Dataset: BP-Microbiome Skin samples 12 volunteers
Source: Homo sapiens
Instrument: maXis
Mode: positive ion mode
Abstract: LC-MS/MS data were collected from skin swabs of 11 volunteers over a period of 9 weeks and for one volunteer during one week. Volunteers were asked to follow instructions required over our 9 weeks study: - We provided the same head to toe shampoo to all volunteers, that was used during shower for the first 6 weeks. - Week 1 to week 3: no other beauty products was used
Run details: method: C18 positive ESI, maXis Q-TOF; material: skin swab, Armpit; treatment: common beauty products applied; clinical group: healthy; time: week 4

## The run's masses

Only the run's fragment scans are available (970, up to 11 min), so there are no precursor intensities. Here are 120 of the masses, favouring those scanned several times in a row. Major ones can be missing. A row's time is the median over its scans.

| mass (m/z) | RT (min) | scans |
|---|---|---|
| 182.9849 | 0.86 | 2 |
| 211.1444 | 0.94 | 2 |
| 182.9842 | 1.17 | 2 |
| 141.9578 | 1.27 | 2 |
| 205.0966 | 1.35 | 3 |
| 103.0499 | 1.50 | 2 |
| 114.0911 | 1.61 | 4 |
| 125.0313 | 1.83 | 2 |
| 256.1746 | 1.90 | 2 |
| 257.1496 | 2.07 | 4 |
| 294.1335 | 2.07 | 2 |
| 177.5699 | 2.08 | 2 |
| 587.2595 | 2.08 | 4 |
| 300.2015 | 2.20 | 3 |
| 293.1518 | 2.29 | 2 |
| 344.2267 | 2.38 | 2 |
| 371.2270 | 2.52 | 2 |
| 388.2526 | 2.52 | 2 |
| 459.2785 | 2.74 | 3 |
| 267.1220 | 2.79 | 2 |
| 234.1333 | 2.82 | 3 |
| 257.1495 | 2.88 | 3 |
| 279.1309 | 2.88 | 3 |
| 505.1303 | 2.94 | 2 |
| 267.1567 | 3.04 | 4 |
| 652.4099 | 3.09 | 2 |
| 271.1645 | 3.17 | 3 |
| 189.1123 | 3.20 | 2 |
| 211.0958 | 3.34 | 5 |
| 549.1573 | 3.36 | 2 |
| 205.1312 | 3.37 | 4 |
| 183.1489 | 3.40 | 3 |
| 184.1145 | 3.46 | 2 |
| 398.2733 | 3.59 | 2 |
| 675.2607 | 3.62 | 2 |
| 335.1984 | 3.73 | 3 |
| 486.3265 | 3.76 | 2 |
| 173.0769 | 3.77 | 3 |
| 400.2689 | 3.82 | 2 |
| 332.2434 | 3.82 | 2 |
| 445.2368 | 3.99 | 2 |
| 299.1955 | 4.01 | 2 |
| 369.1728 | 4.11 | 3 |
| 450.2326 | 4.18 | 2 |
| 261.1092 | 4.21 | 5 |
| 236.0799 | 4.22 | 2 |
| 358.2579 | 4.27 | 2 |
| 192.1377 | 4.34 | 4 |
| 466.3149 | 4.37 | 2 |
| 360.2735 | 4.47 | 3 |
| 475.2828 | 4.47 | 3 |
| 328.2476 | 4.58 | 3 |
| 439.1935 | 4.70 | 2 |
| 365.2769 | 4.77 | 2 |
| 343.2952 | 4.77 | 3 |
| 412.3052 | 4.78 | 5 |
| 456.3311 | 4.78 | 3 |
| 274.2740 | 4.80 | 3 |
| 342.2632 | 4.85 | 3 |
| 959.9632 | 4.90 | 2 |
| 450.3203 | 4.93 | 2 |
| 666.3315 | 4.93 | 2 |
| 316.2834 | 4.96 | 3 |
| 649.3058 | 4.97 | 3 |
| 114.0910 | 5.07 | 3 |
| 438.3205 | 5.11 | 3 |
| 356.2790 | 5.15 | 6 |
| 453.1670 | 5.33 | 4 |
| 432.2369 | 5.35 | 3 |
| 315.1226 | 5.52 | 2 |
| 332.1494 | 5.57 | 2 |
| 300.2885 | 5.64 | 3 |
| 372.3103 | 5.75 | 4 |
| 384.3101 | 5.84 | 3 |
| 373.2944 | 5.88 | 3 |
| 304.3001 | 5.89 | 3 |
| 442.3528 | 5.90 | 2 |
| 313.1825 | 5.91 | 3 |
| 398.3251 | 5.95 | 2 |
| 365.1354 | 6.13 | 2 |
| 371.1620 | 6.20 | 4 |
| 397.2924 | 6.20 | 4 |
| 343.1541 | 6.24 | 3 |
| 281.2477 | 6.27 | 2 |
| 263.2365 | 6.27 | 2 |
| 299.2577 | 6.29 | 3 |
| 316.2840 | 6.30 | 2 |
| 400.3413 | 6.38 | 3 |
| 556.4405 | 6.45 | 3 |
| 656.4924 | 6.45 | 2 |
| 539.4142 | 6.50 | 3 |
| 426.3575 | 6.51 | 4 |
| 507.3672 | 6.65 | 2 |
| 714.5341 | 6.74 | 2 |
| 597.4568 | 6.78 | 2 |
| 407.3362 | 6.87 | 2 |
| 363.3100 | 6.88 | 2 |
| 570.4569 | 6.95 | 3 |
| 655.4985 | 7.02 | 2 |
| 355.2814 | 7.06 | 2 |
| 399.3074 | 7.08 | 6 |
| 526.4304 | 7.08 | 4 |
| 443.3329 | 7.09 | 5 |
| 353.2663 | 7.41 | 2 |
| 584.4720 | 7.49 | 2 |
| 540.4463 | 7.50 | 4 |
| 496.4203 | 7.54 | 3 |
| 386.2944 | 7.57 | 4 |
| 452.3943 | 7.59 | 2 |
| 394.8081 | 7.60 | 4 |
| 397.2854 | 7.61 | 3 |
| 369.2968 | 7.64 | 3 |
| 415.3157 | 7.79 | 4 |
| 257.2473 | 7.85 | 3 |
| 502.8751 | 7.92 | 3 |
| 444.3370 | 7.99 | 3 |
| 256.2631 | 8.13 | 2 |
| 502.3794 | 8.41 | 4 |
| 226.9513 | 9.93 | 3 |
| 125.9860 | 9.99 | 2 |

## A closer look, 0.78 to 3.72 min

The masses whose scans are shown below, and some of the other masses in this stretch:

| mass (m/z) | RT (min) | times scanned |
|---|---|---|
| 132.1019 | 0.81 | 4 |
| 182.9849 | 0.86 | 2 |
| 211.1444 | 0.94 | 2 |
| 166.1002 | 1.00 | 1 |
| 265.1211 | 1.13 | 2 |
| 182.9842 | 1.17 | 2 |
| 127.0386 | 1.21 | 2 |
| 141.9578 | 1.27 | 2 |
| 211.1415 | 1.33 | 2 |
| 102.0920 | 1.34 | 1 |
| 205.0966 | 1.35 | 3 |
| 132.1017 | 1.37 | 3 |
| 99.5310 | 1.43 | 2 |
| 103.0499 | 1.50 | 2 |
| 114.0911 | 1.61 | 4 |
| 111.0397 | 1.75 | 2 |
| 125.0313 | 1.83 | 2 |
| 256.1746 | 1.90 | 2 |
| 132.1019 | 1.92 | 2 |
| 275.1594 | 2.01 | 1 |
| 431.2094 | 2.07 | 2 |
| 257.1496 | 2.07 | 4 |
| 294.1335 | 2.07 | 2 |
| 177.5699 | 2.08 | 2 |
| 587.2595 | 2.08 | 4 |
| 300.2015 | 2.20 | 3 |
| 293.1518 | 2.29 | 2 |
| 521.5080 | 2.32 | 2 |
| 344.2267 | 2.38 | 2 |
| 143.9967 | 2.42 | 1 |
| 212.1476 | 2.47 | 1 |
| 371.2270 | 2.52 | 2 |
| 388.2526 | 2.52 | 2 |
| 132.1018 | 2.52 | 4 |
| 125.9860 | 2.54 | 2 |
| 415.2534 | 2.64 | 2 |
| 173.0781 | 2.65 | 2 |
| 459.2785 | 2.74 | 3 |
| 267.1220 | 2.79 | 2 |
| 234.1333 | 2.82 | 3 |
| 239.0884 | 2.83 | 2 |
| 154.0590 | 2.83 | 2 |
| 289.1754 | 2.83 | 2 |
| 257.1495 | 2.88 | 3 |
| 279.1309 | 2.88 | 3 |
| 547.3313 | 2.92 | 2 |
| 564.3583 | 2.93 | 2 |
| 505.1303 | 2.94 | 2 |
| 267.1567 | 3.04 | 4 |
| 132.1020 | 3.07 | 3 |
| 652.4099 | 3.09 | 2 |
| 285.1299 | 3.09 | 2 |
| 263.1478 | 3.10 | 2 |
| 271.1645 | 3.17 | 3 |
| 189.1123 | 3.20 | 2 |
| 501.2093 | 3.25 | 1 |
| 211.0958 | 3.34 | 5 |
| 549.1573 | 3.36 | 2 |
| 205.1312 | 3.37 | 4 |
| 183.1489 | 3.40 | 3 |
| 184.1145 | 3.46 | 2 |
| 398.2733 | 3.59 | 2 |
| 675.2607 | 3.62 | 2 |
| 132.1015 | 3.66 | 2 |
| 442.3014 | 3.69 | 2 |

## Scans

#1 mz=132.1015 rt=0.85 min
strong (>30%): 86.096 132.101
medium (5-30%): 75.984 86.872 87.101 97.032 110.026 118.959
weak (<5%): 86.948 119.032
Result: Ion C6H14NO2+, likely [M+H]+ of C6H13NO2; structure open. (p = 0.98).
Annotated peaks: 86.096 C5H12N+ (loss of CH2O2) | 132.101 C6H14NO2+ (precursor)
Chance of each structure for C6H13NO2 [M+H]+: Leucine, CC(C)CC(N)C(=O)O: 26% | Isoleucine, CCC(C)C(N)C(=O)O: 3% | other: 71%

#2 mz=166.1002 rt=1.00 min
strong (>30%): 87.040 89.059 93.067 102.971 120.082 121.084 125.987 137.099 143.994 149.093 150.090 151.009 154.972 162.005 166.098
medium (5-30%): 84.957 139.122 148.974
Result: Small ions: 120.082 C8H10N+.

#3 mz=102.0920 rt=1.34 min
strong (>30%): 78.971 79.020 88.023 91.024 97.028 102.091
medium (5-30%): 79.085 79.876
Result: Ion formula probably C5H12NO+. This scan alone may not settle the call. Much of the strong signal is not assigned to this ion.

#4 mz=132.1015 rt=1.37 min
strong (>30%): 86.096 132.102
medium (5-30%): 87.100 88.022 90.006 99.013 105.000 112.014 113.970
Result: Ion C6H14NO2+, likely [M+H]+ of C6H13NO2; structure open. (p = 0.96).
Annotated peaks: 86.096 C5H12N+ (loss of CH2O2) | 132.102 C6H14NO2+ (precursor)
Chance of each structure for C6H13NO2 [M+H]+: Leucine, CC(C)CC(N)C(=O)O: 26% | Isoleucine, CCC(C)C(N)C(=O)O: 3% | other: 71%

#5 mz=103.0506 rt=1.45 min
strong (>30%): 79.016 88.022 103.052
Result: Ion formula probably C3H7N2O2+. This scan alone may not settle the call.

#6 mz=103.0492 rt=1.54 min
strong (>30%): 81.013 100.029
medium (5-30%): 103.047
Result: Ion formula probably C3H7N2O2+. This scan alone may not settle the call. Much of the strong signal is not assigned to this ion.

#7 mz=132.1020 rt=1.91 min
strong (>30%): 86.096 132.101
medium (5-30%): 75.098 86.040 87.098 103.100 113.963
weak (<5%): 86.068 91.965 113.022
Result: Ion C6H14NO2+, likely [M+H]+ of C6H13NO2; structure open. (p = 0.98).
Annotated peaks: 86.096 C5H12N+ (loss of CH2O2) | 132.101 C6H14NO2+ (precursor)
Chance of each structure for C6H13NO2 [M+H]+: Leucine, CC(C)CC(N)C(=O)O: 26% | Isoleucine, CCC(C)C(N)C(=O)O: 4% | other: 70%

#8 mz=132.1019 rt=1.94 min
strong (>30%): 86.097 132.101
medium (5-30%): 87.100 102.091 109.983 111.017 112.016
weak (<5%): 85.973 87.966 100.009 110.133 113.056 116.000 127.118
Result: Ion C6H14NO2+, likely [M+H]+ of C6H13NO2; structure open. (p = 0.90). Class: Carboxylic acids and derivatives.
Annotated peaks: 86.097 C5H12N+ (loss of CH2O2) | 102.091 C5H12NO+ (loss of CH2O) | 132.101 C6H14NO2+ (precursor)
Chance of each structure for C6H13NO2 [M+H]+: Leucine, CC(C)CC(N)C(=O)O: 11% | Isoleucine, CCC(C)C(N)C(=O)O: 6% | other: 83%

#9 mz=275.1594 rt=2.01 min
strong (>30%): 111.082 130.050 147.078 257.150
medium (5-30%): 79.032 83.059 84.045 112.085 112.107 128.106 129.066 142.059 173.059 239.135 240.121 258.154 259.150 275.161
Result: Tentatively N(2)-(3-hydroxy-3-methylhexanoyl)-glutamine, CCCC(C)(O)CC(=O)NC(CCC(N)=O)C(=O)O (C12H22N2O5, [M+H]+). (p = 0.58).
Annotated peaks: 84.045 C4H6NO+ | 111.082 C7H11O+ | 128.106 C7H14NO+ | 129.066 C5H9N2O2+ | 130.050 C5H8NO3+ | 240.121 C12H18NO4+ (loss of H2O + NH3) | 257.150 C12H21N2O4+ (loss of H2O) | 275.161 C12H23N2O5+ (precursor)
Chance of each structure for C12H22N2O5 [M+H]+: N(2)-(3-hydroxy-3-methylhexanoyl)-glutamine, CCCC(C)(O)CC(=O)NC(CCC(N)=O)C(=O)O: 58% | other: 42%

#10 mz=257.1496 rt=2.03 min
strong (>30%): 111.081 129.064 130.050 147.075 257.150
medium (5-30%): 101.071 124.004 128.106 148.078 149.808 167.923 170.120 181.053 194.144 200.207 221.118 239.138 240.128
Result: Appears at about the same time as scan 9, and together they fit one molecule, C12H22N2O5, as [M+H]+ there and [M+H-H2O]+ here. The ion is then C12H21N2O4+.
Annotated peaks: 101.071 C4H9N2O+ | 111.081 C7H11O+ | 128.106 C7H14NO+ | 129.064 C5H9N2O2+ | 130.050 C5H8NO3+ | 147.075 C5H11N2O3+ | 239.138 C12H19N2O3+ (loss of H2O) | 257.150 C12H21N2O4+ (precursor)

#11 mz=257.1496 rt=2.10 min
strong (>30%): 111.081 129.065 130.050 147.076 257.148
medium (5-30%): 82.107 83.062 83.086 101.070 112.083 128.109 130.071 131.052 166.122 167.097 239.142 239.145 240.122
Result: Elutes with scan 9, and the two masses fit one molecule, C12H22N2O5, as [M+H]+ there and [M+H-H2O]+ here. So this ion is probably C12H21N2O4+.
Annotated peaks: 83.086 C6H11+ | 101.070 C4H9N2O+ | 111.081 C7H11O+ | 129.065 C5H9N2O2+ | 130.050 C5H8NO3+ | 147.076 C5H11N2O3+ | 166.122 C10H16NO+ (loss of C2H5NO3) | 240.122 C12H18NO4+ (loss of NH3) | 257.148 C12H21N2O4+ (precursor)

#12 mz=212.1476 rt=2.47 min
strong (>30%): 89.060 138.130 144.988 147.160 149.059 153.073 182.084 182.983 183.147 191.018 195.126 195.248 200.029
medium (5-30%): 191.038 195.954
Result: Mass differences fit C3H9N to 153.073. Small ions: 147.160 C6H19N4+.

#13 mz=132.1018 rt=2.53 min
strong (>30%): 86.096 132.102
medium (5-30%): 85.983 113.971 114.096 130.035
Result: Ion C6H14NO2+, likely [M+H]+ of C6H13NO2; structure open. (p = 0.93).
Annotated peaks: 86.096 C5H12N+ (loss of CH2O2) | 132.102 C6H14NO2+ (precursor)
Chance of each structure for C6H13NO2 [M+H]+: Isoleucine, CCC(C)C(N)C(=O)O: 26% | Leucine, CC(C)CC(N)C(=O)O: 5% | other: 69%

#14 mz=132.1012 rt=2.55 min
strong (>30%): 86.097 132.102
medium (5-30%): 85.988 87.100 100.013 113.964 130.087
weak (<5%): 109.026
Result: Tentatively Leucine, CC(C)CC(N)C(=O)O or a related isomer (C6H13NO2, [M+H]+). This scan alone may not settle the call. (p = 0.57).
Annotated peaks: 86.097 C5H12N+ (loss of CH2O2) | 132.102 C6H14NO2+ (precursor)

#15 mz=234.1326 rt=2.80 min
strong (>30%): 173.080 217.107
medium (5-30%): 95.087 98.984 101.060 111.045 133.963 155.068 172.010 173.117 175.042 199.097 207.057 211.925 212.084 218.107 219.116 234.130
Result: The ion is C10H20NO5+. (p = 0.93).
Annotated peaks: 101.060 C5H9O2+ | 111.045 C6H7O2+ | 173.080 C8H13O4+ (loss of C2H7NO) | 173.117 C9H17O3+ (loss of CH3NO2) | 199.097 C10H15O4+ (loss of H2O + NH3) | 217.107 C10H17O5+ (loss of NH3)

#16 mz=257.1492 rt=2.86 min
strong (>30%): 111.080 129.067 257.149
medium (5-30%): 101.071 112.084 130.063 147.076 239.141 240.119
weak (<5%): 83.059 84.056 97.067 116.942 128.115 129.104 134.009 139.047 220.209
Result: Ion C12H21N2O4+, likely [M+H]+ of C12H20N2O4; structure open. (p = 0.95).
Annotated peaks: 101.071 C4H9N2O+ | 111.080 C7H11O+ | 129.067 C5H9N2O2+ | 147.076 C5H11N2O3+ | 257.149 C12H21N2O4+ (precursor)

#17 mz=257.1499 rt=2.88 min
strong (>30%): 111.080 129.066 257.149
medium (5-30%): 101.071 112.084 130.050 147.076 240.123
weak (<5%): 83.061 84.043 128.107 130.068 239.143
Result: Ion C12H21N2O4+, likely [M+H]+ of C12H20N2O4; structure open. (p = 0.98). Class: Carboxylic acids and derivatives.
Annotated peaks: 101.071 C4H9N2O+ | 111.080 C7H11O+ | 129.066 C5H9N2O2+ | 130.050 C5H8NO3+ | 147.076 C5H11N2O3+ | 240.123 C12H18NO4+ (loss of NH3) | 257.149 C12H21N2O4+ (precursor)

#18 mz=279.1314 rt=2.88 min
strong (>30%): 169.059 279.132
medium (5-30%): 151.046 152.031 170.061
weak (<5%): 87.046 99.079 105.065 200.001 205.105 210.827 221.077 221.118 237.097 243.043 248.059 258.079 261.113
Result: Appears at about the same time as scan 16, and together they fit one molecule, C12H20N2O4, as [M+H]+ there and [M+Na]+ here. That would make the ion C12H20N2NaO4+.
Annotated peaks: 105.065 C3H9N2O2+ | 152.031 C5H7NNaO3+ | 169.059 C5H10N2NaO3+ | 221.077 C10H14NaO4+ (loss of C2H6N2) | 279.132 C12H20N2NaO4+ (precursor)

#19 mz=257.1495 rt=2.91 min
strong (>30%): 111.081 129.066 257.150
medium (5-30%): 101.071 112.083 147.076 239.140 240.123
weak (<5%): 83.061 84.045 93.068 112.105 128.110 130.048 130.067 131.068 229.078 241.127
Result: Ion C12H21N2O4+, likely [M+H]+ of C12H20N2O4; structure open. (p = 0.98). Class: Carboxylic acids and derivatives.
Annotated peaks: 101.071 C4H9N2O+ | 111.081 C7H11O+ | 129.066 C5H9N2O2+ | 147.076 C5H11N2O3+ | 239.140 C12H19N2O3+ (loss of H2O) | 240.123 C12H18NO4+ (loss of NH3) | 257.150 C12H21N2O4+ (precursor)

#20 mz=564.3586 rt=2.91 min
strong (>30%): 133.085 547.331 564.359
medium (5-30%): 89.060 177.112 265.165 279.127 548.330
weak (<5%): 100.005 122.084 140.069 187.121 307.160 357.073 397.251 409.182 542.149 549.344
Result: The ion is C24H54NO13+. (p = 1.00).
Annotated peaks: 89.060 C4H9O2+ | 133.085 C6H13O3+ | 177.112 C8H17O4+ | 265.165 C12H25O6+ | 547.331 C24H51O13+ (loss of NH3) | 548.330 C23H50NO13+ (loss of CH4) | 564.359 C24H54NO13+ (precursor)

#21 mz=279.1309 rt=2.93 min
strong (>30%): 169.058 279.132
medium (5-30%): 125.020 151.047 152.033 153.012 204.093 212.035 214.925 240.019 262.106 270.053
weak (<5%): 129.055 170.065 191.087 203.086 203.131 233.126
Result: Appears at about the same time as scan 16, and the two masses fit one molecule, C12H20N2O4, as [M+H]+ there and [M+Na]+ here. That would make the ion C12H20N2NaO4+.
Annotated peaks: 125.020 C4H6NaO3+ | 129.055 C6H9O3+ | 151.047 C5H8N2NaO2+ | 152.033 C7H6NO3+ | 169.058 C5H10N2NaO3+ | 233.126 C11H18N2NaO2+ (loss of CH2O2) | 262.106 C12H17NNaO4+ (loss of NH3) | 279.132 C12H20N2NaO4+ (precursor)

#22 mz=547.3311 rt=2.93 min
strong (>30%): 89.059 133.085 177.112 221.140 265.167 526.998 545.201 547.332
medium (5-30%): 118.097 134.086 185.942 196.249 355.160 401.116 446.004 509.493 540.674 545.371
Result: [M+H]+ of C24H50O13, probably dodecaethylene glycol, OCCOCCOCCOCCOCCOCCOCCOCCOCCOCCOCCOCCO. Much of the strong signal is not assigned to this ion.

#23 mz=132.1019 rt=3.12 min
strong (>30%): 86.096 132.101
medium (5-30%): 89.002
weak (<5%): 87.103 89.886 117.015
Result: Ion C6H14NO2+, likely [M+H]+ of C6H13NO2; structure open. (p = 0.97).
Annotated peaks: 86.096 C5H12N+ (loss of CH2O2) | 132.101 C6H14NO2+ (precursor)
Chance of each structure for C6H13NO2 [M+H]+: Leucine, CC(C)CC(N)C(=O)O: 26% | other: 74%

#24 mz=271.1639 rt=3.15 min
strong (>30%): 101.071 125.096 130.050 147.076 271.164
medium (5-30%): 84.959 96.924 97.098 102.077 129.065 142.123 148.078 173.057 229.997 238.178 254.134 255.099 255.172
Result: The ion is C13H23N2O4+. (p = 0.96).
Annotated peaks: 101.071 C4H9N2O+ | 125.096 C8H13O+ | 129.065 C5H9N2O2+ | 130.050 C5H8NO3+ | 142.123 C8H16NO+ | 147.076 C5H11N2O3+ | 173.057 C6H9N2O4+ (loss of C7H14) | 271.164 C13H23N2O4+ (precursor)

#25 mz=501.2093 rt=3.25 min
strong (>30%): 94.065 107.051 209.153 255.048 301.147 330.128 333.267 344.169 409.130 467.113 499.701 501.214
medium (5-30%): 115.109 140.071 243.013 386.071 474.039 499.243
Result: Ion formula probably C25H34NaO9+. Another ion of the same compound would help confirm this. Much of the strong signal is not assigned to this ion.

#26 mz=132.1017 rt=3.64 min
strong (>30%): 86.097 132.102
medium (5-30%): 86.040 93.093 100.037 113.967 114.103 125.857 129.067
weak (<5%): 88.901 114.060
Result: Ion C6H14NO2+, likely [M+H]+ of C6H13NO2; structure open. (p = 0.97). Class: Carboxylic acids and derivatives.
Annotated peaks: 86.097 C5H12N+ (loss of CH2O2) | 132.102 C6H14NO2+ (precursor)
Chance of each structure for C6H13NO2 [M+H]+: Isoleucine, CCC(C)C(N)C(=O)O: 13% | Leucine, CC(C)CC(N)C(=O)O: 5% | other: 82%

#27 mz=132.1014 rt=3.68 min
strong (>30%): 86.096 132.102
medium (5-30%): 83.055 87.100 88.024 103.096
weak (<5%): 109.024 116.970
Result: Tentatively Leucine, CC(C)CC(N)C(=O)O or a related isomer (C6H13NO2, [M+H]+). (p = 0.56). Class: Carboxylic acids and derivatives. This scan alone may not settle the call.
Annotated peaks: 86.096 C5H12N+ (loss of CH2O2) | 132.102 C6H14NO2+ (precursor)

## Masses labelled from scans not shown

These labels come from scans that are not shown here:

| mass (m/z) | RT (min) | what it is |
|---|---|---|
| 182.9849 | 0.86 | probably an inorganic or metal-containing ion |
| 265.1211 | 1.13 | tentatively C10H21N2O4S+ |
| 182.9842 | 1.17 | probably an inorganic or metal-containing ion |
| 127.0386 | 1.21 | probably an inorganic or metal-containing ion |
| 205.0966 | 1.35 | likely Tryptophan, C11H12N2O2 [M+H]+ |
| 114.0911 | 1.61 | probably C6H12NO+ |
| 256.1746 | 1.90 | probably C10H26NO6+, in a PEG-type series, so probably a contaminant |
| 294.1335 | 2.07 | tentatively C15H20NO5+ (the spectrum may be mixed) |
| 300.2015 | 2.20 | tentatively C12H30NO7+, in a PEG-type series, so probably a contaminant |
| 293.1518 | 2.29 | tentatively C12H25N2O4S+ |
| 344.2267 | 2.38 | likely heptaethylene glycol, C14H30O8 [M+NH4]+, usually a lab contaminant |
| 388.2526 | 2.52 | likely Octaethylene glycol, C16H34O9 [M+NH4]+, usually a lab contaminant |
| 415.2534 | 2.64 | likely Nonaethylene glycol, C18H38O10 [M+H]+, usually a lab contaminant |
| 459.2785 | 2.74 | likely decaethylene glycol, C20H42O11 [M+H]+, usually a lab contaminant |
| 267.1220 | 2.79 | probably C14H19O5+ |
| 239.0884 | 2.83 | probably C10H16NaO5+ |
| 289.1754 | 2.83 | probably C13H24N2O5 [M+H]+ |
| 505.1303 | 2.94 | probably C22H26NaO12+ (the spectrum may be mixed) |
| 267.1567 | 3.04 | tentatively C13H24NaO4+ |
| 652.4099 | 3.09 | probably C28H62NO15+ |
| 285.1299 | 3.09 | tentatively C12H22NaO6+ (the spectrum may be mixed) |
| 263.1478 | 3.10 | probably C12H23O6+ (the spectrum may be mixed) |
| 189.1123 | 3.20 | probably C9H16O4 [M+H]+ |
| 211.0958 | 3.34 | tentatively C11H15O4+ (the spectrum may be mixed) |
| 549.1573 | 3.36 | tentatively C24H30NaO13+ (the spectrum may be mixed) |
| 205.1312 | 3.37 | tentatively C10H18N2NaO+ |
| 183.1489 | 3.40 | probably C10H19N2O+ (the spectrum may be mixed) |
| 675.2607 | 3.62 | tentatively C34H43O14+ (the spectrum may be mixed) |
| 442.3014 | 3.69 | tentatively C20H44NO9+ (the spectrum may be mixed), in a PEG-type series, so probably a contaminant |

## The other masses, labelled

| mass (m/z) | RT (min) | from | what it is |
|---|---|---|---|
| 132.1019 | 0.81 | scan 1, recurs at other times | probably C6H13NO2 [M+H]+ (perhaps background, or a peak's tail) |
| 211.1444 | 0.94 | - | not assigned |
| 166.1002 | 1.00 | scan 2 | not assigned |
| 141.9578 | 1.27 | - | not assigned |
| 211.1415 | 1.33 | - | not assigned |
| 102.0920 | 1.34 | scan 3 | tentatively C5H12NO+ (the spectrum may be mixed) |
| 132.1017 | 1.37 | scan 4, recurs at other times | probably C6H13NO2 [M+H]+ (perhaps background, or a peak's tail) |
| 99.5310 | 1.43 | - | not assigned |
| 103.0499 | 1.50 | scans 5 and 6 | tentatively C3H7N2O2+ |
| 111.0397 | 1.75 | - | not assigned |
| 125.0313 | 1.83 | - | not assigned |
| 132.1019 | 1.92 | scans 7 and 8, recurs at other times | probably C6H13NO2 [M+H]+ (perhaps background, or a peak's tail) |
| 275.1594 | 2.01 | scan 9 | tentatively N(2)-(3-hydroxy-3-methylhexanoyl)-glutamine, C12H22N2O5 [M+H]+ |
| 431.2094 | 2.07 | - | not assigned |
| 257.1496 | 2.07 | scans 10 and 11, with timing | probably [M+H-H2O]+ of the molecule that gives 275.1594 (tentatively N(2)-(3-hydroxy-3-methylhexanoyl)-glutamine) |
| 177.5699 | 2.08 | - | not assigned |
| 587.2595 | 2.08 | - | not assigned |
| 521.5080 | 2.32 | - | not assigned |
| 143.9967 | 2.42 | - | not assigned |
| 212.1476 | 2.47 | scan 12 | not assigned |
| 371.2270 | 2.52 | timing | probably [M+H]+ of the molecule that gives 388.2526 (likely Octaethylene glycol), usually a lab contaminant |
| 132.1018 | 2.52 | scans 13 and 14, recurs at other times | tentatively Leucine or an isomer, C6H13NO2 [M+H]+ (perhaps background, or a peak's tail) |
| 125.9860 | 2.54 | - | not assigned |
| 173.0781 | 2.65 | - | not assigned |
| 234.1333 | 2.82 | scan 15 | C10H20NO5+ |
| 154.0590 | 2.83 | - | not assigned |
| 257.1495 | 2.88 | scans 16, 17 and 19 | probably C12H20N2O4 [M+H]+ |
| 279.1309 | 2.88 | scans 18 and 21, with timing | probably [M+Na]+ of the molecule that gives 257.1495 (C12H20N2O4) |
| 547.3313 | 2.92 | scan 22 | likely dodecaethylene glycol, C24H50O13 [M+H]+ (the spectrum may be mixed), usually a lab contaminant |
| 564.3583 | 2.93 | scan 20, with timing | probably [M+NH4]+ of the molecule that gives 547.3313 (likely dodecaethylene glycol), usually a lab contaminant |
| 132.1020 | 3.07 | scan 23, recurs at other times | probably C6H13NO2 [M+H]+ (perhaps background, or a peak's tail) |
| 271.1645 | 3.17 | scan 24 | C13H23N2O4+ |
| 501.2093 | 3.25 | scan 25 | tentatively C25H34NaO9+ (the spectrum may be mixed) |
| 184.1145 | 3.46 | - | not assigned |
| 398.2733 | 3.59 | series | likely an ethoxylated polymer, in a series with steps of C2H4O |
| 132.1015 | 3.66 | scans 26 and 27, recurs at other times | tentatively Leucine or an isomer, C6H13NO2 [M+H]+ (perhaps background, or a peak's tail) |

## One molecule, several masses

- At 2.01 min, 2 masses probably come from one molecule, tentatively N(2)-(3-hydroxy-3-methylhexanoyl)-glutamine (C12H22N2O5): 275.1594 [M+H]+ and 257.1496 [M+H-H2O]+.
- At 2.52 min, 2 masses probably come from one molecule, likely Octaethylene glycol (C16H34O9), usually a lab contaminant: 388.2526 [M+NH4]+ and 371.2270 [M+H]+.
- At 2.88 min, 2 masses probably come from one molecule, C12H20N2O4: 257.1495 [M+H]+ and 279.1309 [M+Na]+.
- At 2.92 min, 2 masses probably come from one molecule, likely dodecaethylene glycol (C24H50O13), usually a lab contaminant: 547.3313 [M+H]+ and 564.3583 [M+NH4]+.